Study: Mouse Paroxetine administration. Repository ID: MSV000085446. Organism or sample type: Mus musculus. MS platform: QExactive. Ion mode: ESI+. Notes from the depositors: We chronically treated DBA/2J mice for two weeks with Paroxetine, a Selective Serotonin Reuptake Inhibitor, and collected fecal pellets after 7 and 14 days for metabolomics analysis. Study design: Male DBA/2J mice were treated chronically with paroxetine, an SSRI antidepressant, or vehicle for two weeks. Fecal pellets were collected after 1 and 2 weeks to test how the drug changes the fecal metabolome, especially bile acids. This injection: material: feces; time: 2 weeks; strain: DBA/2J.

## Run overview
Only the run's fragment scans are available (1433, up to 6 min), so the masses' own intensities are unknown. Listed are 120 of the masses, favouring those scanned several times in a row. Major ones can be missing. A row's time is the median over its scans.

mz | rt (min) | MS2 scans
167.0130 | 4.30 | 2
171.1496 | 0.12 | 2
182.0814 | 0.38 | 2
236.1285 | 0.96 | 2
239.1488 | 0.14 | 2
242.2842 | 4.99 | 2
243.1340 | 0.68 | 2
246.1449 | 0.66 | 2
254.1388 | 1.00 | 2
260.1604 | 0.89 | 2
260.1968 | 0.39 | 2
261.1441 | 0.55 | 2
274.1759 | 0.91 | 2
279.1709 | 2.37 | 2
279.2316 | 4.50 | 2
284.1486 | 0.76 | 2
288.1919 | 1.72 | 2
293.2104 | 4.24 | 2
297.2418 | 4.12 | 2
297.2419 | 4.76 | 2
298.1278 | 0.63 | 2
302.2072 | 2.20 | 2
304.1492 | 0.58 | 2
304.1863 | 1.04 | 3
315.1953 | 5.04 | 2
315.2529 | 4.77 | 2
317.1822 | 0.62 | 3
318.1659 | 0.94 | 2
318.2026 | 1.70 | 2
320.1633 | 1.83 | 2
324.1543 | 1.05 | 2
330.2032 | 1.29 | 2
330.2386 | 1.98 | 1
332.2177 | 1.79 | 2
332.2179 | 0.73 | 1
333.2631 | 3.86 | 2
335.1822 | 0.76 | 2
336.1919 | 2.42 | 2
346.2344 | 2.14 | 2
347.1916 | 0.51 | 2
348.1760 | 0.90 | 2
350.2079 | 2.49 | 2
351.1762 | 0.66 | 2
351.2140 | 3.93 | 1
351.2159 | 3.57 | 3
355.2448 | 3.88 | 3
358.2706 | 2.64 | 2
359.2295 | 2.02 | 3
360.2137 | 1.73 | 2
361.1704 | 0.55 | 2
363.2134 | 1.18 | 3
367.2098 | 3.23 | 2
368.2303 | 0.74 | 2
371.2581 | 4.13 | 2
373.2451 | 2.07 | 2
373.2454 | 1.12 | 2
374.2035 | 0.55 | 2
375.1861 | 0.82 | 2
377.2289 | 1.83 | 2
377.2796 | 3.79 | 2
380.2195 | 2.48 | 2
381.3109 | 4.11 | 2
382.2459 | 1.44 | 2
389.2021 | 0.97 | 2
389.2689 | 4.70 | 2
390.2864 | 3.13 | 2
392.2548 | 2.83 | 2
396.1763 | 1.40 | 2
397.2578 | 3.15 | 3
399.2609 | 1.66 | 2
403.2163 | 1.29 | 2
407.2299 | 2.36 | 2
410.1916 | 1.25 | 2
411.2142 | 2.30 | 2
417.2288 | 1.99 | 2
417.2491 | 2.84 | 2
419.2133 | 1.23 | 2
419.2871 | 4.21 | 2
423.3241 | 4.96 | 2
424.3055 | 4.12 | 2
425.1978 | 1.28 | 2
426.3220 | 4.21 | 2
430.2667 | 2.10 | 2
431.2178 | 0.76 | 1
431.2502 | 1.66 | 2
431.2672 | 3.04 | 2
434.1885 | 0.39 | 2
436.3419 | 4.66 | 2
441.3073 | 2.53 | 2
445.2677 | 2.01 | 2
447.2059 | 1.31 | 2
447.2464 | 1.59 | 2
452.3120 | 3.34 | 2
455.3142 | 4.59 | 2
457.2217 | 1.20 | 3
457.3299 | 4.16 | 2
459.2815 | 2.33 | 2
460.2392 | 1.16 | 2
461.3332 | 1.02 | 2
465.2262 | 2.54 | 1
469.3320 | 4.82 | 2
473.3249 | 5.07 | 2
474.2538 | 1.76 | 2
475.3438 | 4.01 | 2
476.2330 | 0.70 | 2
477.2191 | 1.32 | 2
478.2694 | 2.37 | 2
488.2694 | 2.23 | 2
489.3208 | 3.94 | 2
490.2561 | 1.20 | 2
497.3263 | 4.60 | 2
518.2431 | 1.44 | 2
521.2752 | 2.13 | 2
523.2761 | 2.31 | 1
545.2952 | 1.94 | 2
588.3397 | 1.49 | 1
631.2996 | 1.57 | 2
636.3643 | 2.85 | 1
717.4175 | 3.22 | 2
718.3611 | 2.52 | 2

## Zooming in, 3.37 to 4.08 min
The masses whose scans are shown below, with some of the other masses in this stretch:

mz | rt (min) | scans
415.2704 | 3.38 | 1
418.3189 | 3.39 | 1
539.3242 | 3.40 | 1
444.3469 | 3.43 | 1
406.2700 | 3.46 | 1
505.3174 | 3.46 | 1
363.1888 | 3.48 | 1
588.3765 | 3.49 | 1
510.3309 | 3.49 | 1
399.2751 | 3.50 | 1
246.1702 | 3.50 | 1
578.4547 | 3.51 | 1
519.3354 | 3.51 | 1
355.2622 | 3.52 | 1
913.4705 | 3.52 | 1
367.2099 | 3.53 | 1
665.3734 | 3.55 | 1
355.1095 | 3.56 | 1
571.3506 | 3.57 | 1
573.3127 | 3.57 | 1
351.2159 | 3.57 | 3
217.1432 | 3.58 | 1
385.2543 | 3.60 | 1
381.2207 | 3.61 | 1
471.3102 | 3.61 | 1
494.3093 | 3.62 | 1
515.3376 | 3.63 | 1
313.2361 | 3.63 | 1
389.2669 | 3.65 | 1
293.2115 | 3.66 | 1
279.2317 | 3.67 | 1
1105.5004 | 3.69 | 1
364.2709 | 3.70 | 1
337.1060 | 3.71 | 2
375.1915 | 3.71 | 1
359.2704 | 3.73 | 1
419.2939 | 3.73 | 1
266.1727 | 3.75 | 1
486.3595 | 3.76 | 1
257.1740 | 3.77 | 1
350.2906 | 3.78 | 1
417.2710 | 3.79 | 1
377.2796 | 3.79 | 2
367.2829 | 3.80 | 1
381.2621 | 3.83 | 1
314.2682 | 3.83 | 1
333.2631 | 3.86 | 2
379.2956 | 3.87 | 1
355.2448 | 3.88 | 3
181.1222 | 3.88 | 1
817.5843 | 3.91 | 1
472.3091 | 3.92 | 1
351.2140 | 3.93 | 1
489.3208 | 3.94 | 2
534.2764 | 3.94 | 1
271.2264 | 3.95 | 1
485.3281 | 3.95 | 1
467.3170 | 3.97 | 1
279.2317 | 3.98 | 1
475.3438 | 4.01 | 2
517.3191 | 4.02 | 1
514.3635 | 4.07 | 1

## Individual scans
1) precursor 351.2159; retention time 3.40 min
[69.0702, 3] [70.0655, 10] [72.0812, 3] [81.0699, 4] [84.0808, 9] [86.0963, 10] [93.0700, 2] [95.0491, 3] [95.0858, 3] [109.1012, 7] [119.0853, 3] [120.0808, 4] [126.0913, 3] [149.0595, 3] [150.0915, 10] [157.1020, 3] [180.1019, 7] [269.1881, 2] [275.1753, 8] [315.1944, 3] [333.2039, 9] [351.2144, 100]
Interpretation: Losses from the precursor: 2 H2O to 315.1944. By mass alone: 157.1020 C12H13+, 119.0853 C9H11+, 109.1012 C8H13+, 95.0858 C7H11+, 93.0700 C7H9+, 86.0963 C5H12N+, 84.0808 C5H10N+, 81.0699 C6H9+, 72.0812 C4H10N+, 70.0655 C4H8N+, 69.0702 C5H9+. Possible markers: 86.0963 (leucine or isoleucine immonium), 84.0808 (lysine or pipecolate immonium), 70.0655 (proline immonium). Formula: undetermined. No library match.

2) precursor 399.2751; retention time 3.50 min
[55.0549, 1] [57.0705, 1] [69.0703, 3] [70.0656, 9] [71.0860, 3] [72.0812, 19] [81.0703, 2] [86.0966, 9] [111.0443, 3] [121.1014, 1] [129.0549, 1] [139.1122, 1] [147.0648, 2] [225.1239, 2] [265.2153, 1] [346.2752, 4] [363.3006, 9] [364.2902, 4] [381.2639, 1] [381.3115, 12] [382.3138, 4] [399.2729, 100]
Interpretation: By mass alone: 121.1014 C9H13+, 86.0966 C5H12N+, 81.0703 C6H9+, 72.0812 C4H10N+, 71.0860 C5H11+, 70.0656 C4H8N+, 69.0703 C5H9+, 57.0705 C4H9+, 55.0549 C4H7+. Possible markers: 86.0966 (leucine or isoleucine immonium), 70.0656 (proline immonium). Formula: undetermined. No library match.

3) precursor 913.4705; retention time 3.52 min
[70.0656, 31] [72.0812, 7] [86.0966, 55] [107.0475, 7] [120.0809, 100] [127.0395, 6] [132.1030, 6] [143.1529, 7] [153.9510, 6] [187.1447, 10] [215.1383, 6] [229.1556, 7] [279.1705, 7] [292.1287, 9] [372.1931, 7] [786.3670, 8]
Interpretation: By mass alone: 132.1030 C6H14NO2+, 127.0395 C6H7O3+, 86.0966 C5H12N+, 72.0812 C4H10N+, 70.0656 C4H8N+. Possible markers: 86.0966 (leucine or isoleucine immonium), 70.0656 (proline immonium). Formula: undetermined. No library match.

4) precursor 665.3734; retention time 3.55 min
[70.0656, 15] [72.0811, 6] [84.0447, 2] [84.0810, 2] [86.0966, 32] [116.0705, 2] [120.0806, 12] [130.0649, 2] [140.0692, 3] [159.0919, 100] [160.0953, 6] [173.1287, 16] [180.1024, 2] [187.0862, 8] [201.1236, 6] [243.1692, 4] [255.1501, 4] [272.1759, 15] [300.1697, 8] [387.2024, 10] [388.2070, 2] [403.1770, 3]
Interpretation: By mass alone: 159.0919 C10H11N2+, 86.0966 C5H12N+, 72.0811 C4H10N+, 70.0656 C4H8N+. Possible markers: 159.0919 (tryptophan immonium), 86.0966 (leucine or isoleucine immonium), 70.0656 (proline immonium). Formula: undetermined. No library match.

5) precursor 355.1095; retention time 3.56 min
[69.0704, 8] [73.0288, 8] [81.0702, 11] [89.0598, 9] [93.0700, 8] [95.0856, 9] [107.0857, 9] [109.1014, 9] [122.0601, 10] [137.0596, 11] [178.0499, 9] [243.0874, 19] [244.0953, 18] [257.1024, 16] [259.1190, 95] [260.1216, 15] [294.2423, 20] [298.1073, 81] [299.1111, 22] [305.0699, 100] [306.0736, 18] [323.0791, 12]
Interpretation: By mass alone: 109.1014 C8H13+, 107.0857 C8H11+, 95.0856 C7H11+, 93.0700 C7H9+, 89.0598 C4H9O2+, 81.0702 C6H9+, 73.0288 C3H5O2+, 69.0704 C5H9+. Formula: undetermined. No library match.

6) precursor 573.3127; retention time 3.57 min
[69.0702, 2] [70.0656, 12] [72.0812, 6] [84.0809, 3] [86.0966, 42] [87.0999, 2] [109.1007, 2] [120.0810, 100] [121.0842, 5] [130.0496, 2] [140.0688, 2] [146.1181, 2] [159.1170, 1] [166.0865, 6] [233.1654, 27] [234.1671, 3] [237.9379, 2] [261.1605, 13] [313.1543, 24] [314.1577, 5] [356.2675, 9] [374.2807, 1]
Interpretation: By mass alone: 86.0966 C5H12N+, 72.0812 C4H10N+, 70.0656 C4H8N+. Possible markers: 86.0966 (leucine or isoleucine immonium). Formula: undetermined. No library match.

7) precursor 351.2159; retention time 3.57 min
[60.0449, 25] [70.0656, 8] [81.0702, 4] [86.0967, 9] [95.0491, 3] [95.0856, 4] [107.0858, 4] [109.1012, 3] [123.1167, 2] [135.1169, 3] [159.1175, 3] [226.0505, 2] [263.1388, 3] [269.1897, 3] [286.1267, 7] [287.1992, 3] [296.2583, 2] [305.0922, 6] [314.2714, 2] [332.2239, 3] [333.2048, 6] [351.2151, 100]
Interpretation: Losses from the precursor: H2O to 333.2048, CH2O2 + H2O to 287.1992. By mass alone: 159.1175 C12H15+, 135.1169 C10H15+, 123.1167 C9H15+, 109.1012 C8H13+, 107.0858 C8H11+, 95.0856 C7H11+, 86.0967 C5H12N+, 81.0702 C6H9+, 70.0656 C4H8N+, 60.0449 C2H6NO+. Possible markers: 86.0967 (leucine or isoleucine immonium), 70.0656 (proline immonium). Formula: undetermined. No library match.

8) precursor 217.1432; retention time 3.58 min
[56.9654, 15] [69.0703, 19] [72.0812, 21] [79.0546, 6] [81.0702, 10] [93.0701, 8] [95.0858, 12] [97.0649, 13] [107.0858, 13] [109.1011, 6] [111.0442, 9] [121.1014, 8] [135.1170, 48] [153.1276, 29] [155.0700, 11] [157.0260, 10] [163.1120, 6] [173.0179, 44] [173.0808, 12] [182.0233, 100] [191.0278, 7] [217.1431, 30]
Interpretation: The ion is C11H21O4+.

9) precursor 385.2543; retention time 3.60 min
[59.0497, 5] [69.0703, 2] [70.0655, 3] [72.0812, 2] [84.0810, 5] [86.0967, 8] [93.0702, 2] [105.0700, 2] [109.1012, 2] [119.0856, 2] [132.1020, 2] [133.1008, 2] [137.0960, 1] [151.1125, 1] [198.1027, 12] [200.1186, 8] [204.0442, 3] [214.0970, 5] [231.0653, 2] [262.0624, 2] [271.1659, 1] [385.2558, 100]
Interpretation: By mass alone: 151.1125 C10H15O+, 133.1008 C10H13+, 119.0856 C9H11+, 109.1012 C8H13+, 105.0700 C8H9+, 93.0702 C7H9+, 86.0967 C5H12N+, 84.0810 C5H10N+, 72.0812 C4H10N+, 70.0655 C4H8N+, 69.0703 C5H9+, 59.0497 C3H7O+. Possible markers: 86.0967 (leucine or isoleucine immonium), 84.0810 (lysine or pipecolate immonium), 70.0655 (proline immonium). Formula: undetermined. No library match.

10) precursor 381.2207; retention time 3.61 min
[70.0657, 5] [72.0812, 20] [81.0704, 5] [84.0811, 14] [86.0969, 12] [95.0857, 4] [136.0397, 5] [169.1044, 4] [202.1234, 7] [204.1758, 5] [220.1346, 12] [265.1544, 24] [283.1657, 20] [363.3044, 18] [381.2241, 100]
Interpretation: By mass alone: 95.0857 C7H11+, 86.0969 C5H12N+, 84.0811 C5H10N+, 81.0704 C6H9+, 72.0812 C4H10N+, 70.0657 C4H8N+. Possible markers: 86.0969 (leucine or isoleucine immonium), 84.0811 (lysine or pipecolate immonium), 70.0657 (proline immonium). Formula: undetermined. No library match.

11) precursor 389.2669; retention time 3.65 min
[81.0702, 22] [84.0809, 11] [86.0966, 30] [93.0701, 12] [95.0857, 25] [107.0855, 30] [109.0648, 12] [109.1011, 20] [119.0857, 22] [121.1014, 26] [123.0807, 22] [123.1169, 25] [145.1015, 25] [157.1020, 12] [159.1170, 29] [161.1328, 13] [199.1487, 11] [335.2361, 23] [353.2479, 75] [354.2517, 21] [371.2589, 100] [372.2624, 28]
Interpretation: Losses from the precursor: 2 H2O to 353.2479, 3 H2O to 335.2361. By mass alone: 161.1328 C12H17+, 159.1170 C12H15+, 157.1020 C12H13+, 145.1015 C11H13+, 123.1169 C9H15+, 121.1014 C9H13+, 119.0857 C9H11+, 109.1011 C8H13+, 107.0855 C8H11+, 95.0857 C7H11+, 93.0701 C7H9+, 86.0966 C5H12N+, 84.0809 C5H10N+, 81.0702 C6H9+. Possible markers: 86.0966 (leucine or isoleucine immonium). Formula: undetermined. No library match.

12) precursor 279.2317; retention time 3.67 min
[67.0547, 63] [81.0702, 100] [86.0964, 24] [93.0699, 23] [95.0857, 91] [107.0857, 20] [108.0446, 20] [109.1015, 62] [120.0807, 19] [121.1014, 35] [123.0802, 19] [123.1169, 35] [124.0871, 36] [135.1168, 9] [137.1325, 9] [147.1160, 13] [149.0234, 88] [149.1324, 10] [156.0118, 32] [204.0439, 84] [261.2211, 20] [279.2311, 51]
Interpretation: Losses from the precursor: H2O to 261.2211. By mass alone: 149.1324 C11H17+, 137.1325 C10H17+, 135.1168 C10H15+, 123.1169 C9H15+, 121.1014 C9H13+, 109.1015 C8H13+, 107.0857 C8H11+, 95.0857 C7H11+, 93.0699 C7H9+, 86.0964 C5H12N+, 81.0702 C6H9+, 67.0547 C5H7+. Formula: undetermined. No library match.

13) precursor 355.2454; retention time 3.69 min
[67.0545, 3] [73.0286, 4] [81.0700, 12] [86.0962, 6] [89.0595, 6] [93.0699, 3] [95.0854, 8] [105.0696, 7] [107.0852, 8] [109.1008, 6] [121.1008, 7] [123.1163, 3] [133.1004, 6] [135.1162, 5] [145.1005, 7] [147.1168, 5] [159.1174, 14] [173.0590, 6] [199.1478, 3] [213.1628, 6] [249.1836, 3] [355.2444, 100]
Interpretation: By mass alone: 159.1174 C12H15+, 147.1168 C11H15+, 123.1163 C9H15+, 121.1008 C9H13+, 109.1008 C8H13+, 107.0852 C8H11+, 105.0696 C8H9+, 95.0854 C7H11+, 93.0699 C7H9+, 89.0595 C4H9O2+, 86.0962 C5H12N+, 81.0700 C6H9+, 73.0286 C3H5O2+, 67.0545 C5H7+. Possible markers: 89.0595 (polyethylene glycol unit), 86.0962 (leucine or isoleucine immonium). Formula: undetermined. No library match.

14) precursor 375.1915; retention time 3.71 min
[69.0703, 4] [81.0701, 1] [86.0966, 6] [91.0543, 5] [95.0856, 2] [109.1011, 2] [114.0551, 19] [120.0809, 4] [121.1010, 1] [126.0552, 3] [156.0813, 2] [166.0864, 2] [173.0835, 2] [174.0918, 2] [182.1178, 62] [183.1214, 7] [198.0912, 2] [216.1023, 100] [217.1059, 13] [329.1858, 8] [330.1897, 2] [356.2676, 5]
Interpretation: Ion C20H27N2O5+, likely [M+H]+ of C20H26N2O5; structure open.
Annotated peaks: m/z 329.1858 C19H25N2O3+; m/z 216.1023 C13H14NO2+; m/z 182.1178 C10H16NO2+; m/z 114.0551 C5H8NO2+; m/z 91.0543 C7H7+; m/z 86.0966 C5H12N+

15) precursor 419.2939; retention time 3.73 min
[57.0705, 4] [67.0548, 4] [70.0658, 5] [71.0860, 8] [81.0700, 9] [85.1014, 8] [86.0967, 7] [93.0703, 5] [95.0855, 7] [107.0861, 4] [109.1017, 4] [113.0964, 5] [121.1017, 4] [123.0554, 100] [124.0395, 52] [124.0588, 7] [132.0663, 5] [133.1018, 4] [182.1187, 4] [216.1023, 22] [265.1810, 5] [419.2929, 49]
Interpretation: By mass alone: 95.0855 C7H11+, 93.0703 C7H9+, 86.0967 C5H12N+, 85.1014 C6H13+, 81.0700 C6H9+, 71.0860 C5H11+. Formula candidates: C21H43N2O4S+, score 0.21. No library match.

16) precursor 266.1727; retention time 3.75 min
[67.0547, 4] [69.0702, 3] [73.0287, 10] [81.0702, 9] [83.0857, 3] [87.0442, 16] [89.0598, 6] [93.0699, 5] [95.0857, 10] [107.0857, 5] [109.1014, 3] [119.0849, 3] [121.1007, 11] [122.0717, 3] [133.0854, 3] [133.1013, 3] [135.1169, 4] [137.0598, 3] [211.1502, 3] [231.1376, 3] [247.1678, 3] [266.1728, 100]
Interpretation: Ion C13H25NNaO3+, likely [M+Na]+ of C13H25NO3; structure open. This ion alone may not settle the call.
Annotated peaks: m/z 266.1728 precursor; m/z 137.0598 C8H9O2+; m/z 135.1169 C10H15+; m/z 133.1013 C10H13+; m/z 122.0717 C8H10O+•; m/z 121.1007 C9H13+; m/z 119.0849 C9H11+; m/z 109.1014 C8H13+; m/z 107.0857 C8H11+; m/z 95.0857 C7H11+; m/z 93.0699 C7H9+; m/z 87.0442 C4H7O2+; m/z 83.0857 C6H11+; m/z 81.0702 C6H9+; m/z 73.0287 C3H5O2+; m/z 69.0702 C5H9+; m/z 67.0547 C5H7+

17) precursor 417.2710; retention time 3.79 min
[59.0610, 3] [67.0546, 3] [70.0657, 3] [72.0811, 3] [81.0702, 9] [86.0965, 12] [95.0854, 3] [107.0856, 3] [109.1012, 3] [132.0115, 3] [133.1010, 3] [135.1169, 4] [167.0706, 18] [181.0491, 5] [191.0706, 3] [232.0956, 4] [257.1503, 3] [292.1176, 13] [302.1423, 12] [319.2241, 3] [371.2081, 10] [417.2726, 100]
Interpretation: Ion formula probably C22H38N2NaO4+. This ion alone may not settle the call.
Annotated peaks: m/z 417.2726 precursor; m/z 319.2241 C18H32NaO3+; m/z 232.0956 C11H15NNaO3+; m/z 191.0706 C11H11O3+; m/z 181.0491 C9H9O4+; m/z 167.0706 C9H11O3+; m/z 135.1169 C10H15+; m/z 133.1010 C10H13+; m/z 109.1012 C8H13+; m/z 107.0856 C8H11+; m/z 95.0854 C7H11+; m/z 86.0965 C5H12N+; m/z 81.0702 C6H9+; m/z 72.0811 C4H10N+; m/z 70.0657 C4H8N+; m/z 67.0546 C5H7+; m/z 59.0610 C2H7N2+

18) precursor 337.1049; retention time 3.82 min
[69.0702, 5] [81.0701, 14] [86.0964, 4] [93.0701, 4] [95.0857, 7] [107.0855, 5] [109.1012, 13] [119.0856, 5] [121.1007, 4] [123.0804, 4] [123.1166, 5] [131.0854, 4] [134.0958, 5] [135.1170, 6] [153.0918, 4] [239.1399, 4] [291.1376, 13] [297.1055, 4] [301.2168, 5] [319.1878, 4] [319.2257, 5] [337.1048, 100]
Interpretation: By mass alone: 135.1170 C10H15+, 134.0958 C9H12N+, 131.0854 C10H11+, 123.1166 C9H15+, 121.1007 C9H13+, 119.0856 C9H11+, 109.1012 C8H13+, 107.0855 C8H11+, 95.0857 C7H11+, 93.0701 C7H9+, 86.0964 C5H12N+, 81.0701 C6H9+, 69.0702 C5H9+. Possible markers: 86.0964 (leucine or isoleucine immonium). Formula: undetermined. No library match.

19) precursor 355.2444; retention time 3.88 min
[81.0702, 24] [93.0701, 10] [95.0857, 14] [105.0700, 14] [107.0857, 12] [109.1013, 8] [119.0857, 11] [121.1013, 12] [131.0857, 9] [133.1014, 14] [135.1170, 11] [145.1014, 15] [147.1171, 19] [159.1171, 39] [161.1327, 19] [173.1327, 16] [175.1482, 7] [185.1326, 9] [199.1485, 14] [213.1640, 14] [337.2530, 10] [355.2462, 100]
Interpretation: By mass alone: 173.1327 C13H17+, 161.1327 C12H17+, 159.1171 C12H15+, 147.1171 C11H15+, 145.1014 C11H13+, 135.1170 C10H15+, 133.1014 C10H13+, 131.0857 C10H11+, 121.1013 C9H13+, 119.0857 C9H11+, 109.1013 C8H13+, 107.0857 C8H11+, 105.0700 C8H9+, 95.0857 C7H11+, 93.0701 C7H9+, 81.0702 C6H9+. Formula: undetermined. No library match.

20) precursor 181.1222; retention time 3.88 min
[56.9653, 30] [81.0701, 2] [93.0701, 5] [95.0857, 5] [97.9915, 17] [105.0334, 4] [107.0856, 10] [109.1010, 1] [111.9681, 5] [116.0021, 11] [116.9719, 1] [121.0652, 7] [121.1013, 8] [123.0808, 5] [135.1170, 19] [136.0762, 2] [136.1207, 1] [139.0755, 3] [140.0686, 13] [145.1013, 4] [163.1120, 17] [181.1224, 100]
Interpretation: The ion is C11H17O2+.
Annotated peaks: m/z 181.1224 precursor; m/z 163.1120 C11H15O+; m/z 145.1013 C11H13+; m/z 139.0755 C8H11O2+; m/z 135.1170 C10H15+; m/z 123.0808 C8H11O+; m/z 121.1013 C9H13+; m/z 121.0652 C8H9O+; m/z 109.1010 C8H13+; m/z 107.0856 C8H11+; m/z 95.0857 C7H11+; m/z 93.0701 C7H9+; m/z 81.0701 C6H9+

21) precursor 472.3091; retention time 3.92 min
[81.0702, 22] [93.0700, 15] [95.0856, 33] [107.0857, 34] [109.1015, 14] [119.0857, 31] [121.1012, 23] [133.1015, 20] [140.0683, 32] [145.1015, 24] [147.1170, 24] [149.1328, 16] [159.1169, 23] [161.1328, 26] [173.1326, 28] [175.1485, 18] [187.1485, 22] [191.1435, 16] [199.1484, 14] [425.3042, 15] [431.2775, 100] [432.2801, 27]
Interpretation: By mass alone: 173.1326 C13H17+, 161.1328 C12H17+, 159.1169 C12H15+, 149.1328 C11H17+, 147.1170 C11H15+, 145.1015 C11H13+, 133.1015 C10H13+, 121.1012 C9H13+, 119.0857 C9H11+, 109.1015 C8H13+, 107.0857 C8H11+, 95.0856 C7H11+, 93.0700 C7H9+, 81.0702 C6H9+. Formula candidates: C28H42NO5+, score 0.09. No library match.

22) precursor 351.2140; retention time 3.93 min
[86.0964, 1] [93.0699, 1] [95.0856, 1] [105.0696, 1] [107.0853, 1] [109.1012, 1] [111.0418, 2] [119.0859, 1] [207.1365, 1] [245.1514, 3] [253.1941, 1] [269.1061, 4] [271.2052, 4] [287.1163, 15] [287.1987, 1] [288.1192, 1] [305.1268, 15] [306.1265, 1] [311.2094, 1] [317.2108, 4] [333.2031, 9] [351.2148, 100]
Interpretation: Ion C18H32NaO5+, likely [M+Na]+ of C18H32O5; structure open.

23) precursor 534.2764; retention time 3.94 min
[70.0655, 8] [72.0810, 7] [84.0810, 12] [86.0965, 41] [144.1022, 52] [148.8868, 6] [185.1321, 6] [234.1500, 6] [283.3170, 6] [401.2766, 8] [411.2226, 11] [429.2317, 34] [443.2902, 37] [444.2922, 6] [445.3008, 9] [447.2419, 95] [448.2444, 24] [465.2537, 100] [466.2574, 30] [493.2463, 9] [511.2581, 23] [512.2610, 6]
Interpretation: By mass alone: 86.0965 C5H12N+, 84.0810 C5H10N+, 72.0810 C4H10N+, 70.0655 C4H8N+. Possible markers: 86.0965 (leucine or isoleucine immonium). Formula: undetermined. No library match.

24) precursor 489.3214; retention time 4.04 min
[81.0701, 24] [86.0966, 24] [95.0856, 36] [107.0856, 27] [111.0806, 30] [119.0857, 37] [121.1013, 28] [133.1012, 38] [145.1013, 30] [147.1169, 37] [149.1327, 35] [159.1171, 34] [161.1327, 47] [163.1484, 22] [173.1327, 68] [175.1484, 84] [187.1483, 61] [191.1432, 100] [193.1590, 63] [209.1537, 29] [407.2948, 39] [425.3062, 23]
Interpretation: Losses from the precursor: CH2O2 + H2O to 425.3062. By mass alone: 173.1327 C13H17+, 163.1484 C12H19+, 161.1327 C12H17+, 159.1171 C12H15+, 149.1327 C11H17+, 147.1169 C11H15+, 145.1013 C11H13+, 133.1012 C10H13+, 121.1013 C9H13+, 119.0857 C9H11+, 107.0856 C8H11+, 95.0856 C7H11+, 86.0966 C5H12N+, 81.0701 C6H9+. Possible markers: 86.0966 (leucine or isoleucine immonium). Formula: undetermined. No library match.

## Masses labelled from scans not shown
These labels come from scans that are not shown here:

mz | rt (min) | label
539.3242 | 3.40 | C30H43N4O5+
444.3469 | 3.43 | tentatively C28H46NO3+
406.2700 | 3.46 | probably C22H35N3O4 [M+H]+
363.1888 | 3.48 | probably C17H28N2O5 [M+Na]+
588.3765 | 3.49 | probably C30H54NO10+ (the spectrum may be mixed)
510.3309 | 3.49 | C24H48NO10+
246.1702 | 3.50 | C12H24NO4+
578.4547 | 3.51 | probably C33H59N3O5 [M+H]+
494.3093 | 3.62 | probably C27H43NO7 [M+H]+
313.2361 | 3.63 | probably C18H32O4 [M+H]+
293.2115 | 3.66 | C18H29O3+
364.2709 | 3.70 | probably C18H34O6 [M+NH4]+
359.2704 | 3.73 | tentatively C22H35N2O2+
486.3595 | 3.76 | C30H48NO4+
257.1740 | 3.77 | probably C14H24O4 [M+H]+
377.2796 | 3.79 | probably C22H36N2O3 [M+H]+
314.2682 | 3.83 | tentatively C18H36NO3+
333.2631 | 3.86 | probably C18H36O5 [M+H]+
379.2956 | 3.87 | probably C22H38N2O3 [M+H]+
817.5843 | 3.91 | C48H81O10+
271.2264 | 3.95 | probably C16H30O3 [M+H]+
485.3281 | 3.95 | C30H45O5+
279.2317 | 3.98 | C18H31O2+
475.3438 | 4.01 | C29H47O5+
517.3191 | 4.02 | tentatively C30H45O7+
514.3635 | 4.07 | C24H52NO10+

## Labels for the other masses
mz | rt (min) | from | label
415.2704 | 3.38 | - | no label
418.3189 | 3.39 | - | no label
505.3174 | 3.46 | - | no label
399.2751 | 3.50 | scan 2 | no label
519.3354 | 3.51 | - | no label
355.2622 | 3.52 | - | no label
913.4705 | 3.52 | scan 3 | no label
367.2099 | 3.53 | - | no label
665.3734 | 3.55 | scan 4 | no label
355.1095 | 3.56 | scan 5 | no label
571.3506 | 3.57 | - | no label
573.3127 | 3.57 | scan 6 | no label
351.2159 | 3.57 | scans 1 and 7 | no label
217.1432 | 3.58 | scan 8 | probably C11H21O4+
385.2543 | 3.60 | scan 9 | no label
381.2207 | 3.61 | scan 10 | no label
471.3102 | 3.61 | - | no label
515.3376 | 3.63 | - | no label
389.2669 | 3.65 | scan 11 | no label
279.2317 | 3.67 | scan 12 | no label
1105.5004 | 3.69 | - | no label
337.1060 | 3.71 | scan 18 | no label
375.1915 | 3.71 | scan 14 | probably C20H26N2O5 [M+H]+
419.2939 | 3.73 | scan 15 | no label
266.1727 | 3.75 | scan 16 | probably C13H25NO3 [M+Na]+
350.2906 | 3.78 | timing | probably [M+NH4]+ of the molecule that gives 333.2631 (C18H36O5)
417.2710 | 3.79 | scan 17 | tentatively C22H38N2NaO4+
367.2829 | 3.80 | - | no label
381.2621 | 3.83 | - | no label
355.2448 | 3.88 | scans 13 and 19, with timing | probably [M+Na]+ of the molecule that gives 333.2631 (C18H36O5)
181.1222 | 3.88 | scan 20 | C11H17O2+
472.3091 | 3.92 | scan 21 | no label
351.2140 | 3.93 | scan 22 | probably C18H32O5 [M+Na]+
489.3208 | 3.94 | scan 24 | no label
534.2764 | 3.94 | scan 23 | no label
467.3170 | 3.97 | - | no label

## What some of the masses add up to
- At 3.86 min, 3 masses probably come from one molecule, C18H36O5: 333.2631 [M+H]+, 355.2448 [M+Na]+ and 350.2906 [M+NH4]+.